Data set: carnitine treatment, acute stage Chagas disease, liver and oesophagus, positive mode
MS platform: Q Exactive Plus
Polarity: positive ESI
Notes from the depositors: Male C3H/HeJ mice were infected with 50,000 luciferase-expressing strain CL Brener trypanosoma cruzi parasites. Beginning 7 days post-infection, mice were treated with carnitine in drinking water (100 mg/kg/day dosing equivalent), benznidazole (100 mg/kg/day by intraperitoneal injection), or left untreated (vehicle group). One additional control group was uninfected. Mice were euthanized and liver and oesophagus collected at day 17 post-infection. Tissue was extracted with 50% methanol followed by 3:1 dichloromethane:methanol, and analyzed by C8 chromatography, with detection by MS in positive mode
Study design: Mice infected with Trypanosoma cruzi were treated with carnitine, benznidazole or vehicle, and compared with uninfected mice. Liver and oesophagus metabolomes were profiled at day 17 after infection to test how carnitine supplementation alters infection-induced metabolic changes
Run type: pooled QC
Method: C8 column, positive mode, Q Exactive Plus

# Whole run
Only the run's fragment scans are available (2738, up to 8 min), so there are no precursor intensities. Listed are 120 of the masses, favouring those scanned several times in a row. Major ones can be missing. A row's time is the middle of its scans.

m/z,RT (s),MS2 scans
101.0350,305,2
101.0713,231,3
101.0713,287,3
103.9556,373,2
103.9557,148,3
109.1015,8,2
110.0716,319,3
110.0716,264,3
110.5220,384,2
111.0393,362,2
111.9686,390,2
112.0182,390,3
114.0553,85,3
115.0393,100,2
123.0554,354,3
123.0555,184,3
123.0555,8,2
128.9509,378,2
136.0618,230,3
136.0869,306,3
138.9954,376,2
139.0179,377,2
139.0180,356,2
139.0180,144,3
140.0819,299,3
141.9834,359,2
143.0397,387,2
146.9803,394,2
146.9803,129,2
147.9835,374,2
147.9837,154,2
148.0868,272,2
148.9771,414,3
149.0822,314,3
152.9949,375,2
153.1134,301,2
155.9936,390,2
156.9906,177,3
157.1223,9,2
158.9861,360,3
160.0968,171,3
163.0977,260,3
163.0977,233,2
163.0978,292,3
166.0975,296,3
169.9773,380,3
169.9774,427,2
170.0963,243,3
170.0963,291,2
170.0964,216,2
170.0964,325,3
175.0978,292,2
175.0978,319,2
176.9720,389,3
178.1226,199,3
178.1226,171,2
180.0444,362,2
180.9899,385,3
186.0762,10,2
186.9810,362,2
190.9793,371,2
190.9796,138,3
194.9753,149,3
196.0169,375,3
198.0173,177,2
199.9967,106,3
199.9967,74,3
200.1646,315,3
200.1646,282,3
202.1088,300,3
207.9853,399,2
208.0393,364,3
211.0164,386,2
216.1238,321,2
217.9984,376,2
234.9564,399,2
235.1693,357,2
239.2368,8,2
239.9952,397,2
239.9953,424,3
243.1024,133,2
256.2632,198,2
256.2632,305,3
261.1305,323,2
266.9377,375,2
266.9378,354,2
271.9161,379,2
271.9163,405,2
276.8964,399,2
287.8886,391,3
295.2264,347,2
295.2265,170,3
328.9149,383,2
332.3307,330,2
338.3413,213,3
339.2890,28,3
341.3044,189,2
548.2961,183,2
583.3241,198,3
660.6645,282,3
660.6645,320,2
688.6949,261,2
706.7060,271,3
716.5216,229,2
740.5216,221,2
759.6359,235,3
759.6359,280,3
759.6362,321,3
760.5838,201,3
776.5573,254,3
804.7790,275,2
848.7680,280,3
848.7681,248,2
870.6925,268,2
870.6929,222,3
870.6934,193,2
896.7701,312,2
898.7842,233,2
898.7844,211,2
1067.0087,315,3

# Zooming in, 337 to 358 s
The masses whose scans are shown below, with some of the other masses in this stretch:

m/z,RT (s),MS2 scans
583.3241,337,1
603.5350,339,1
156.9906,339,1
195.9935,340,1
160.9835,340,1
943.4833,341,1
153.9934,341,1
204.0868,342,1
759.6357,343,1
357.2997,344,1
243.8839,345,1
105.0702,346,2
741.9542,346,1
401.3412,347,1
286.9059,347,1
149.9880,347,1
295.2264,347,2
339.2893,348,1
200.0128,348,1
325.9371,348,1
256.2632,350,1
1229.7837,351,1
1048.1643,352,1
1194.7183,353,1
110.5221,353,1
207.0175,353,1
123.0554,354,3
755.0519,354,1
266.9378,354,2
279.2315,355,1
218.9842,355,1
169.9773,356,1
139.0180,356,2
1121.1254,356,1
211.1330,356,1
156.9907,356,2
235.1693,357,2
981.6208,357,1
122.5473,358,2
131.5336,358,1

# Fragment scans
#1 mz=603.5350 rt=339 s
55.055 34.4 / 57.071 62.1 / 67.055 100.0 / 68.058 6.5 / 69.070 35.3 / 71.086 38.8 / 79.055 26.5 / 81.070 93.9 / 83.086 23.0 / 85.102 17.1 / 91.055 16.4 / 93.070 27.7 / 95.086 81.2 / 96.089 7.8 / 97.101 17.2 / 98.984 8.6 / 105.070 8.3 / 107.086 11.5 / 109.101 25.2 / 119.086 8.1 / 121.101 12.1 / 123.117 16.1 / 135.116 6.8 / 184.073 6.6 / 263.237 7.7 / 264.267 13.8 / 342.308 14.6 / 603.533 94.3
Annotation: C39H71O4+; most likely C39H72O5 as [M+H-H2O]+. No structure assigned. Estimated probability 0.91.
Peaks: 603.533 precursor | 263.237 C18H31O+ | 135.116 C10H15+ | 123.117 C9H15+ | 121.101 C9H13+ | 119.086 C9H11+ | 109.101 C8H13+ | 107.086 C8H11+ | 105.070 C8H9+ | 97.101 C7H13+ | 95.086 C7H11+ | 93.070 C7H9+ | 91.055 C7H7+ | 85.102 C6H13+ | 83.086 C6H11+ | 81.070 C6H9+ | 79.055 C6H7+ | 71.086 C5H11+ | 69.070 C5H9+ | 67.055 C5H7+ | 57.071 C4H9+ | 55.055 C4H7+

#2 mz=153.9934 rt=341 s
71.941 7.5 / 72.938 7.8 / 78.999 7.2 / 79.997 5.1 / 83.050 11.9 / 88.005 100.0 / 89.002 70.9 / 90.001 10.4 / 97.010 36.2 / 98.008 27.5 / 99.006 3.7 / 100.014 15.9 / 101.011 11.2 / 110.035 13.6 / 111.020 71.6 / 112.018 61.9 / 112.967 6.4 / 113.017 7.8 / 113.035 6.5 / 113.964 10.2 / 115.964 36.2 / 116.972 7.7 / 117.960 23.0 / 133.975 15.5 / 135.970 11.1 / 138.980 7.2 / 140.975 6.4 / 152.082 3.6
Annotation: Formula: undetermined. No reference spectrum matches.

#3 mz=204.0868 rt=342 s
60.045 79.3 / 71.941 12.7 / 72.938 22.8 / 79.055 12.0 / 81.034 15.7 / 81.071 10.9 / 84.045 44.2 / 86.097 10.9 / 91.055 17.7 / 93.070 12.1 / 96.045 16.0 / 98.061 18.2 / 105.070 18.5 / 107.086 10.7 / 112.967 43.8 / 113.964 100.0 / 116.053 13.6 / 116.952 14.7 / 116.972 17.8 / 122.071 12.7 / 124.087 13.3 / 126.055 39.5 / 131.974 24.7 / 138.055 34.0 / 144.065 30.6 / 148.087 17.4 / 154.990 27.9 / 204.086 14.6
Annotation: Ion formula C8H14NO5+; adduct and structure open. A better scan would help confirm this. Estimated probability 0.97.
Structure candidates for C8H15NO6 [M+H-H2O]+, most likely first: N-Acetyl-glucopyranosylamine, CC(=O)NC1OC(CO)C(O)C(O)C1O: 0.09 | N-acetylglucosamine, CC(=O)NC1C(O)OC(CO)C(O)C1O: 0.03 | none of these: 0.88
Peaks: 204.086 precursor | 144.065 C6H10NO3+ (loss of C2H4O2) | 138.055 C7H8NO2+ | 126.055 C6H8NO2+ (loss of C2H6O3) | 98.061 C5H8NO+ (loss of C3H6O4) | 96.045 C5H6NO+ (loss of C3H8O4) | 93.070 C7H9+ (loss of CH5NO5) | 91.055 C7H7+ | 86.097 C5H12N+ (loss of C3H2O5) | 84.045 C4H6NO+ (loss of C4H8O4) | 81.071 C6H9+ (loss of C2H5NO5) | 81.034 C5H5O+ (loss of C3H9NO4) | 79.055 C6H7+ (loss of C2H7NO5) | 60.045 C2H6NO+ (loss of C6H8O4)

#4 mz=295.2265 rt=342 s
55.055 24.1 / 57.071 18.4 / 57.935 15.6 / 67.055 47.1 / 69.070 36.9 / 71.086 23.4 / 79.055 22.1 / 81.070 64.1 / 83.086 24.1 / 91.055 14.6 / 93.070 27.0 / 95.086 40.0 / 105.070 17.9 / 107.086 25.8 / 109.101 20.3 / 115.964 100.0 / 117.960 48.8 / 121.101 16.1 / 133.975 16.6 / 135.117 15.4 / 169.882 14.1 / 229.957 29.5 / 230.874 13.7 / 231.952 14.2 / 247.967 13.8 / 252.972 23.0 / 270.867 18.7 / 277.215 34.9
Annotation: Ion formula C18H31O3+; adduct and structure open. Estimated probability 1.00.
Peaks: 135.117 C10H15+ (loss of C8H16O3) | 121.101 C9H13+ (loss of C9H18O3) | 109.101 C8H13+ (loss of C10H18O3) | 107.086 C8H11+ (loss of C10H20O3) | 105.070 C8H9+ (loss of C10H22O3) | 95.086 C7H11+ | 93.070 C7H9+ | 91.055 C7H7+ | 83.086 C6H11+ | 81.070 C6H9+ | 79.055 C6H7+ | 71.086 C5H11+ | 69.070 C5H9+ | 67.055 C5H7+ | 57.071 C4H9+ | 55.055 C4H7+

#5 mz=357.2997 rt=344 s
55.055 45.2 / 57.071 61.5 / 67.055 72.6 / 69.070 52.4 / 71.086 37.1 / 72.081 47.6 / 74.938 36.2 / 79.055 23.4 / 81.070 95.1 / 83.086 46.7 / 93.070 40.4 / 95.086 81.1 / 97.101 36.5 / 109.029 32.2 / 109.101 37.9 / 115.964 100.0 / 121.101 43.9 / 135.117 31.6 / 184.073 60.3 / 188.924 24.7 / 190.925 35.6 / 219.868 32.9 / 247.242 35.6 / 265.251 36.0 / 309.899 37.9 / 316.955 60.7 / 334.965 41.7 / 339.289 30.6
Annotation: By mass alone: 121.101 C9H13+, 109.101 C8H13+, 109.029 C6H5O2+, 97.101 C7H13+, 95.086 C7H11+, 93.070 C7H9+, 83.086 C6H11+, 81.070 C6H9+, 79.055 C6H7+, 72.081 C4H10N+, 71.086 C5H11+, 69.070 C5H9+, 67.055 C5H7+. Formula: undetermined. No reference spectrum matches.

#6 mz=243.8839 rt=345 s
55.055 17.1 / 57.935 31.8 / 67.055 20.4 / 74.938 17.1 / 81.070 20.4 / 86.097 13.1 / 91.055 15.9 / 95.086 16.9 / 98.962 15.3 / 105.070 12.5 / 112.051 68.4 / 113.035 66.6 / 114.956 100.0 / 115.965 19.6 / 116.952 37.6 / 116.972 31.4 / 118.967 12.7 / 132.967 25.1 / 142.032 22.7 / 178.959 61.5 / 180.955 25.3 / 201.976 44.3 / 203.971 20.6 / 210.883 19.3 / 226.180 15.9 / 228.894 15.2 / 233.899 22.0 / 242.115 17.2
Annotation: Formula: undetermined. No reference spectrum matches.

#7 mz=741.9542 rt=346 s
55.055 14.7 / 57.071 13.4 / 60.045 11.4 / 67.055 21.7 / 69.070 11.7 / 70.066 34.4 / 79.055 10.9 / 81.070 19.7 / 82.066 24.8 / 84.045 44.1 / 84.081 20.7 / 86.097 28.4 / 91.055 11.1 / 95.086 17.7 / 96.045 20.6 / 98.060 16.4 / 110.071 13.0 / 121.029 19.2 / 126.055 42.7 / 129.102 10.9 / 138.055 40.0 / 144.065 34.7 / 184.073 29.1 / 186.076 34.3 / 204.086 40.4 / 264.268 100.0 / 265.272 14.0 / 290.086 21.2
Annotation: By mass alone: 138.055 C7H8NO2+, 129.102 C6H13N2O+, 126.055 C6H8NO2+, 110.071 C5H8N3+, 98.060 C5H8NO+, 96.045 C5H6NO+, 95.086 C7H11+, 91.055 C7H7+, 86.097 C5H12N+, 84.081 C5H10N+, 84.045 C4H6NO+, 82.066 C5H8N+, 81.070 C6H9+, 79.055 C6H7+, 70.066 C4H8N+, 69.070 C5H9+, 67.055 C5H7+. Commonly read as 84.081 (lysine or pipecolate immonium), 84.045 (glutamate or glutamine fragment), 70.066 (proline immonium), though other structures fit. Formula: undetermined. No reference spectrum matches.

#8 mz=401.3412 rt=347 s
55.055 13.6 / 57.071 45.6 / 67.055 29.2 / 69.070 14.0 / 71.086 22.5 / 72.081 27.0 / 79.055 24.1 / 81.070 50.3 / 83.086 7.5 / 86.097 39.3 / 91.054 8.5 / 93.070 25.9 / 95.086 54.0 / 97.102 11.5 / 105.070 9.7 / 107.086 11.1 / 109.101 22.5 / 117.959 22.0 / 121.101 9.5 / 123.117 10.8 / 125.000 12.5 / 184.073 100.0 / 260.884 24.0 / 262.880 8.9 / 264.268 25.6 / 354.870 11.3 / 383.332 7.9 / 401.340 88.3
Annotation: By mass alone: 123.117 C9H15+, 121.101 C9H13+, 109.101 C8H13+, 107.086 C8H11+, 105.070 C8H9+, 97.102 C7H13+, 95.086 C7H11+, 93.070 C7H9+, 91.054 C7H7+, 86.097 C5H12N+, 83.086 C6H11+, 81.070 C6H9+, 79.055 C6H7+, 72.081 C4H10N+, 71.086 C5H11+, 69.070 C5H9+, 67.055 C5H7+. Formula: undetermined. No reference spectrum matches.

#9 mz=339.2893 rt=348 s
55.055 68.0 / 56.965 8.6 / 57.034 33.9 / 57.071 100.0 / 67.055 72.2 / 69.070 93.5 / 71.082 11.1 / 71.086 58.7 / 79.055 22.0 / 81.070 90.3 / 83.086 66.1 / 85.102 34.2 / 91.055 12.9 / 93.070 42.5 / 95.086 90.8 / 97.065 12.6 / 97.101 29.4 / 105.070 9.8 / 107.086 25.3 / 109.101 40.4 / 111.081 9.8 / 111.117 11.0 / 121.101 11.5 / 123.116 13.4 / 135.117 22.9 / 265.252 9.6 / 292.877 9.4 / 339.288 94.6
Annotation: Lipid MG 18:1 (C21H40O4, [M+H-H2O]+), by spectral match.
Peaks: 339.288 precursor | 135.117 C10H15+ | 123.116 C9H15+ | 121.101 C9H13+ | 111.117 C8H15+ | 111.081 C7H11O+ | 109.101 C8H13+ | 107.086 C8H11+ | 105.070 C8H9+ | 97.101 C7H13+ | 97.065 C6H9O+ | 95.086 C7H11+ | 93.070 C7H9+ | 91.055 C7H7+ | 85.102 C6H13+ | 83.086 C6H11+ | 81.070 C6H9+ | 79.055 C6H7+ | 71.086 C5H11+ | 69.070 C5H9+ | 67.055 C5H7+ | 57.071 C4H9+ | 57.034 C3H5O+ | 55.055 C4H7+

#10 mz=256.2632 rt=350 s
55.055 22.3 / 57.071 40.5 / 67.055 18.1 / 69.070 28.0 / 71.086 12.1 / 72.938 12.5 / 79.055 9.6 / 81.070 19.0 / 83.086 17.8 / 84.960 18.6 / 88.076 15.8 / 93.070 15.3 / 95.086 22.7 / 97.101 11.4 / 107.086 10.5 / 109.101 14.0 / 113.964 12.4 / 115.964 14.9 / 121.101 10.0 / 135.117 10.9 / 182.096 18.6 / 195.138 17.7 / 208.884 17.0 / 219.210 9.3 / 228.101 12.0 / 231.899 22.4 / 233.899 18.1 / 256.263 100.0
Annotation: Ion formula C16H34NO+; adduct and structure open. Estimated probability 0.99.
Peaks: 256.263 precursor | 135.117 C10H15+ | 121.101 C9H13+ | 109.101 C8H13+ | 107.086 C8H11+ | 97.101 C7H13+ (loss of C9H21NO) | 95.086 C7H11+ | 93.070 C7H9+ | 83.086 C6H11+ (loss of C10H23NO) | 81.070 C6H9+ | 79.055 C6H7+ | 71.086 C5H11+ (loss of C11H23NO) | 69.070 C5H9+ (loss of C11H25NO) | 67.055 C5H7+ | 57.071 C4H9+ (loss of C12H25NO) | 55.055 C4H7+

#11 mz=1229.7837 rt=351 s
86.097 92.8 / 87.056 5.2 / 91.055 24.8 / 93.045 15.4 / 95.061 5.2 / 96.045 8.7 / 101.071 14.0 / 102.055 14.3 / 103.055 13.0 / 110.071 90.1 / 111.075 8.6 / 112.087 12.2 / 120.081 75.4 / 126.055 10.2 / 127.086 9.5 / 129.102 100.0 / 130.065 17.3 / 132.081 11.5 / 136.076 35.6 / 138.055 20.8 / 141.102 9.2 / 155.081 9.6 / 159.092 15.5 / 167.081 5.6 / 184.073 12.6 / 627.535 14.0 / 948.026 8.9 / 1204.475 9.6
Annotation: By mass alone: 159.092 C10H11N2+, 138.055 C7H8NO2+, 136.076 C8H10NO+, 132.081 C9H10N+, 129.102 C6H13N2O+, 126.055 C6H8NO2+, 120.081 C8H10N+, 112.087 C5H10N3+, 110.071 C5H8N3+, 103.055 C8H7+, 102.055 C4H8NO2+, 101.071 C4H9N2O+, 96.045 C5H6NO+, 95.061 C5H7N2+, 93.045 C5H5N2+, 91.055 C7H7+, 87.056 C3H7N2O+, 86.097 C5H12N+. Commonly read as 159.092 (tryptophan immonium), 136.076 (tyrosine immonium), 120.081 (phenylalanine immonium), though other structures fit. Formula: undetermined. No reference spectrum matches.

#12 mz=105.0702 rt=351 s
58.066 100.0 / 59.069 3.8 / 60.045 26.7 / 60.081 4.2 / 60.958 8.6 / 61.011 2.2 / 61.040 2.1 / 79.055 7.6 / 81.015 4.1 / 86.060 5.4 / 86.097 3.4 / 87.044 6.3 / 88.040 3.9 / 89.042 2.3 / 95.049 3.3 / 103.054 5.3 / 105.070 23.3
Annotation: By mass alone: 103.054 C8H7+, 79.055 C6H7+. Formula: undetermined. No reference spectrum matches.

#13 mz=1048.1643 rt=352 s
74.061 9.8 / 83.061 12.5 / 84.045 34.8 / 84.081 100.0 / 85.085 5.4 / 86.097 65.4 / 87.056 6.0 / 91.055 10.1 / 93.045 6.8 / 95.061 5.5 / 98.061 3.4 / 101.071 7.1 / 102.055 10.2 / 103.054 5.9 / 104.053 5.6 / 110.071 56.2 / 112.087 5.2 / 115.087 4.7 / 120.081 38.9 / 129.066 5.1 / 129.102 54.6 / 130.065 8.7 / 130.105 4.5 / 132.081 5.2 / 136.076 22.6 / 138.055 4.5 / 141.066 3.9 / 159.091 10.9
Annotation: By mass alone: 136.076 C8H10NO+, 132.081 C9H10N+, 129.102 C6H13N2O+, 129.066 C5H9N2O2+, 120.081 C8H10N+, 112.087 C5H10N3+, 110.071 C5H8N3+, 103.054 C8H7+, 102.055 C4H8NO2+, 101.071 C4H9N2O+, 95.061 C5H7N2+, 93.045 C5H5N2+, 91.055 C7H7+, 87.056 C3H7N2O+, 86.097 C5H12N+, 84.081 C5H10N+, 84.045 C4H6NO+, 83.061 C4H7N2+, 74.061 C3H8NO+. Commonly read as 136.076 (tyrosine immonium), 120.081 (phenylalanine immonium), 110.071 (histidine immonium), though other structures fit. Formula: undetermined. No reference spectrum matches.

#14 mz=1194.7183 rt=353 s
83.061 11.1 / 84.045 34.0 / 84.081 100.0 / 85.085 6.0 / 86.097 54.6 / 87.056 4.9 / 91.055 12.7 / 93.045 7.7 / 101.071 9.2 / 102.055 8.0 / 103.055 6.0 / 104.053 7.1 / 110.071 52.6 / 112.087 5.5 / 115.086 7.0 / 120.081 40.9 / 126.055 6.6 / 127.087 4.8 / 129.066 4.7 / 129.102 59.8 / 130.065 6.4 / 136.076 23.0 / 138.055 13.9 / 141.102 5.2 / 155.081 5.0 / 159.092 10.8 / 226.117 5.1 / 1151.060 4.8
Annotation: By mass alone: 159.092 C10H11N2+, 141.102 C7H13N2O+, 138.055 C7H8NO2+, 136.076 C8H10NO+, 130.065 C9H8N+, 129.102 C6H13N2O+, 126.055 C6H8NO2+, 120.081 C8H10N+, 115.086 C5H11N2O+, 112.087 C5H10N3+, 110.071 C5H8N3+, 103.055 C8H7+, 102.055 C4H8NO2+, 101.071 C4H9N2O+, 93.045 C5H5N2+, 91.055 C7H7+, 86.097 C5H12N+, 84.081 C5H10N+, 84.045 C4H6NO+, 83.061 C4H7N2+. Commonly read as 136.076 (tyrosine immonium), 120.081 (phenylalanine immonium), 110.071 (histidine immonium), though other structures fit. Formula: undetermined. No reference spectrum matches.

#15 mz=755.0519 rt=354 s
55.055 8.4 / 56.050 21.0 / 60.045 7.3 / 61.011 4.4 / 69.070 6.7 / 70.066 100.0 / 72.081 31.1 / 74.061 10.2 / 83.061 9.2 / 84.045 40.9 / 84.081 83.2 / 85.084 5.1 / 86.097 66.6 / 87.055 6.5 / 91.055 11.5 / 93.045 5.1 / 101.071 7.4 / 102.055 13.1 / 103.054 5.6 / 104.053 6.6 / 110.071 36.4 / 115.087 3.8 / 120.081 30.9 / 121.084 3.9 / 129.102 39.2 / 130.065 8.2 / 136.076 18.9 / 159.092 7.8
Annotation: By mass alone: 159.092 C10H11N2+, 136.076 C8H10NO+, 130.065 C9H8N+, 129.102 C6H13N2O+, 120.081 C8H10N+, 110.071 C5H8N3+, 103.054 C8H7+, 102.055 C4H8NO2+, 101.071 C4H9N2O+, 93.045 C5H5N2+, 91.055 C7H7+, 87.055 C3H7N2O+, 86.097 C5H12N+, 84.081 C5H10N+, 84.045 C4H6NO+, 83.061 C4H7N2+, 74.061 C3H8NO+, 72.081 C4H10N+, 70.066 C4H8N+, 69.070 C5H9+. Commonly read as 136.076 (tyrosine immonium), 120.081 (phenylalanine immonium), 110.071 (histidine immonium), though other structures fit. Formula: undetermined. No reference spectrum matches.

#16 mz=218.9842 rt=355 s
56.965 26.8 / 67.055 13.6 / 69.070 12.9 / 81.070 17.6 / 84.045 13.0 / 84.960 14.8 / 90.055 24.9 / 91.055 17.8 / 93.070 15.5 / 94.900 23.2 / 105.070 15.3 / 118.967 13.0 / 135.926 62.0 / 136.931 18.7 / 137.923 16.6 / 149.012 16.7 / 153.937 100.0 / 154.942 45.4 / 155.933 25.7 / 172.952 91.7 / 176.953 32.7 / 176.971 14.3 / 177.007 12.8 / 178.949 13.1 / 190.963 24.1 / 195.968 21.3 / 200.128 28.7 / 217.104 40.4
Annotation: Likely inorganic or metal-containing ion. A better scan would help confirm this. Estimated probability 0.78.

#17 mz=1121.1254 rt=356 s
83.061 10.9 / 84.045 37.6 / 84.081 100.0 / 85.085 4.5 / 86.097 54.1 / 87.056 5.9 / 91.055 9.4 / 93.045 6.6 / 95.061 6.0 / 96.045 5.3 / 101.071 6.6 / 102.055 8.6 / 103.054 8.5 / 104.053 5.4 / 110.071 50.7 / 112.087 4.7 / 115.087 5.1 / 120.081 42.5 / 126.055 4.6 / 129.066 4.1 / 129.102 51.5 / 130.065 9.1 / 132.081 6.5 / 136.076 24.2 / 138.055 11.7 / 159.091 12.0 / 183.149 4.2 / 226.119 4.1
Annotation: By mass alone: 138.055 C7H8NO2+, 136.076 C8H10NO+, 132.081 C9H10N+, 130.065 C9H8N+, 129.102 C6H13N2O+, 120.081 C8H10N+, 115.087 C5H11N2O+, 110.071 C5H8N3+, 103.054 C8H7+, 102.055 C4H8NO2+, 101.071 C4H9N2O+, 96.045 C5H6NO+, 95.061 C5H7N2+, 93.045 C5H5N2+, 91.055 C7H7+, 87.056 C3H7N2O+, 86.097 C5H12N+, 84.081 C5H10N+, 84.045 C4H6NO+, 83.061 C4H7N2+. Commonly read as 136.076 (tyrosine immonium), 120.081 (phenylalanine immonium), 110.071 (histidine immonium), though other structures fit. Formula: undetermined. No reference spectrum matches.

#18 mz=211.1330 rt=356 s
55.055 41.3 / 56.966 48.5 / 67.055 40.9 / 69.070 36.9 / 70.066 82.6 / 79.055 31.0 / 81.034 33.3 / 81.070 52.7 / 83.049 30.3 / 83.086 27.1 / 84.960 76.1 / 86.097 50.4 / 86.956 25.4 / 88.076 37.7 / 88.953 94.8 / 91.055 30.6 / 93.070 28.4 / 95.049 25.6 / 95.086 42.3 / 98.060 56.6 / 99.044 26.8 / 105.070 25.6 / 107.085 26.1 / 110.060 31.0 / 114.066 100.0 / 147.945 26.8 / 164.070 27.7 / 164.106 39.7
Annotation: By mass alone: 107.085 C8H11+, 105.070 C8H9+, 99.044 C5H7O2+, 95.086 C7H11+, 95.049 C6H7O+, 93.070 C7H9+, 91.055 C7H7+, 88.076 C4H10NO+, 86.097 C5H12N+, 83.086 C6H11+, 83.049 C5H7O+, 81.070 C6H9+, 81.034 C5H5O+, 79.055 C6H7+, 69.070 C5H9+, 67.055 C5H7+. Commonly read as 91.055 (benzyl or tropylium), 86.097 (leucine or isoleucine immonium), though other structures fit. Formula: undetermined. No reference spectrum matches.

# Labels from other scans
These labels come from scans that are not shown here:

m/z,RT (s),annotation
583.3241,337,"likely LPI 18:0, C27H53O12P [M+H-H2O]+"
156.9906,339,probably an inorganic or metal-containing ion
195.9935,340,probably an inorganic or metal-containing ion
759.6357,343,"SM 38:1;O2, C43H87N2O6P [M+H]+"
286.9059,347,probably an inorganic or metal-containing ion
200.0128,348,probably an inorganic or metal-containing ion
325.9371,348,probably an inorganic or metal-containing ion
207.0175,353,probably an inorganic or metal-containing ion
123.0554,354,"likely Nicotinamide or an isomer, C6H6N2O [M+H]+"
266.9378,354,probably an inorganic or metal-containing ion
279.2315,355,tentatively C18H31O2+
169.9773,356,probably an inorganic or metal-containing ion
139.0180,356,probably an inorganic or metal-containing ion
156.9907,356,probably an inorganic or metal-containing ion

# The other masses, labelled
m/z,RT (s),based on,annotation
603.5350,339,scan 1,probably C39H72O5 [M+H-H2O]+
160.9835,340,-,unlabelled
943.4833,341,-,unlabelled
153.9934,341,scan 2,unlabelled
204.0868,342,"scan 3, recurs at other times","probably C8H14NO5+ (perhaps background, or a peak's tail)"
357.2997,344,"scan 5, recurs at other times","unlabelled (perhaps background, or a peak's tail)"
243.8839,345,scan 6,unlabelled
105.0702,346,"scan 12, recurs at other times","unlabelled (perhaps background, or a peak's tail)"
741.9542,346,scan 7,unlabelled
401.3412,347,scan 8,unlabelled
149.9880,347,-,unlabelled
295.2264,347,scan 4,C18H31O3+
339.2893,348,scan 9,"putatively MG 18:1, C21H40O4 [M+H-H2O]+"
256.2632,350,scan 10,C16H34NO+
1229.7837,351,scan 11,unlabelled
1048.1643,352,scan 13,unlabelled
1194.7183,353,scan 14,unlabelled
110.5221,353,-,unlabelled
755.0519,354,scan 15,unlabelled
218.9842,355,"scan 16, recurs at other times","probably an inorganic or metal-containing ion (perhaps background, or a peak's tail)"
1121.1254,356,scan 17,unlabelled
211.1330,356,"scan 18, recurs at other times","unlabelled (perhaps background, or a peak's tail)"
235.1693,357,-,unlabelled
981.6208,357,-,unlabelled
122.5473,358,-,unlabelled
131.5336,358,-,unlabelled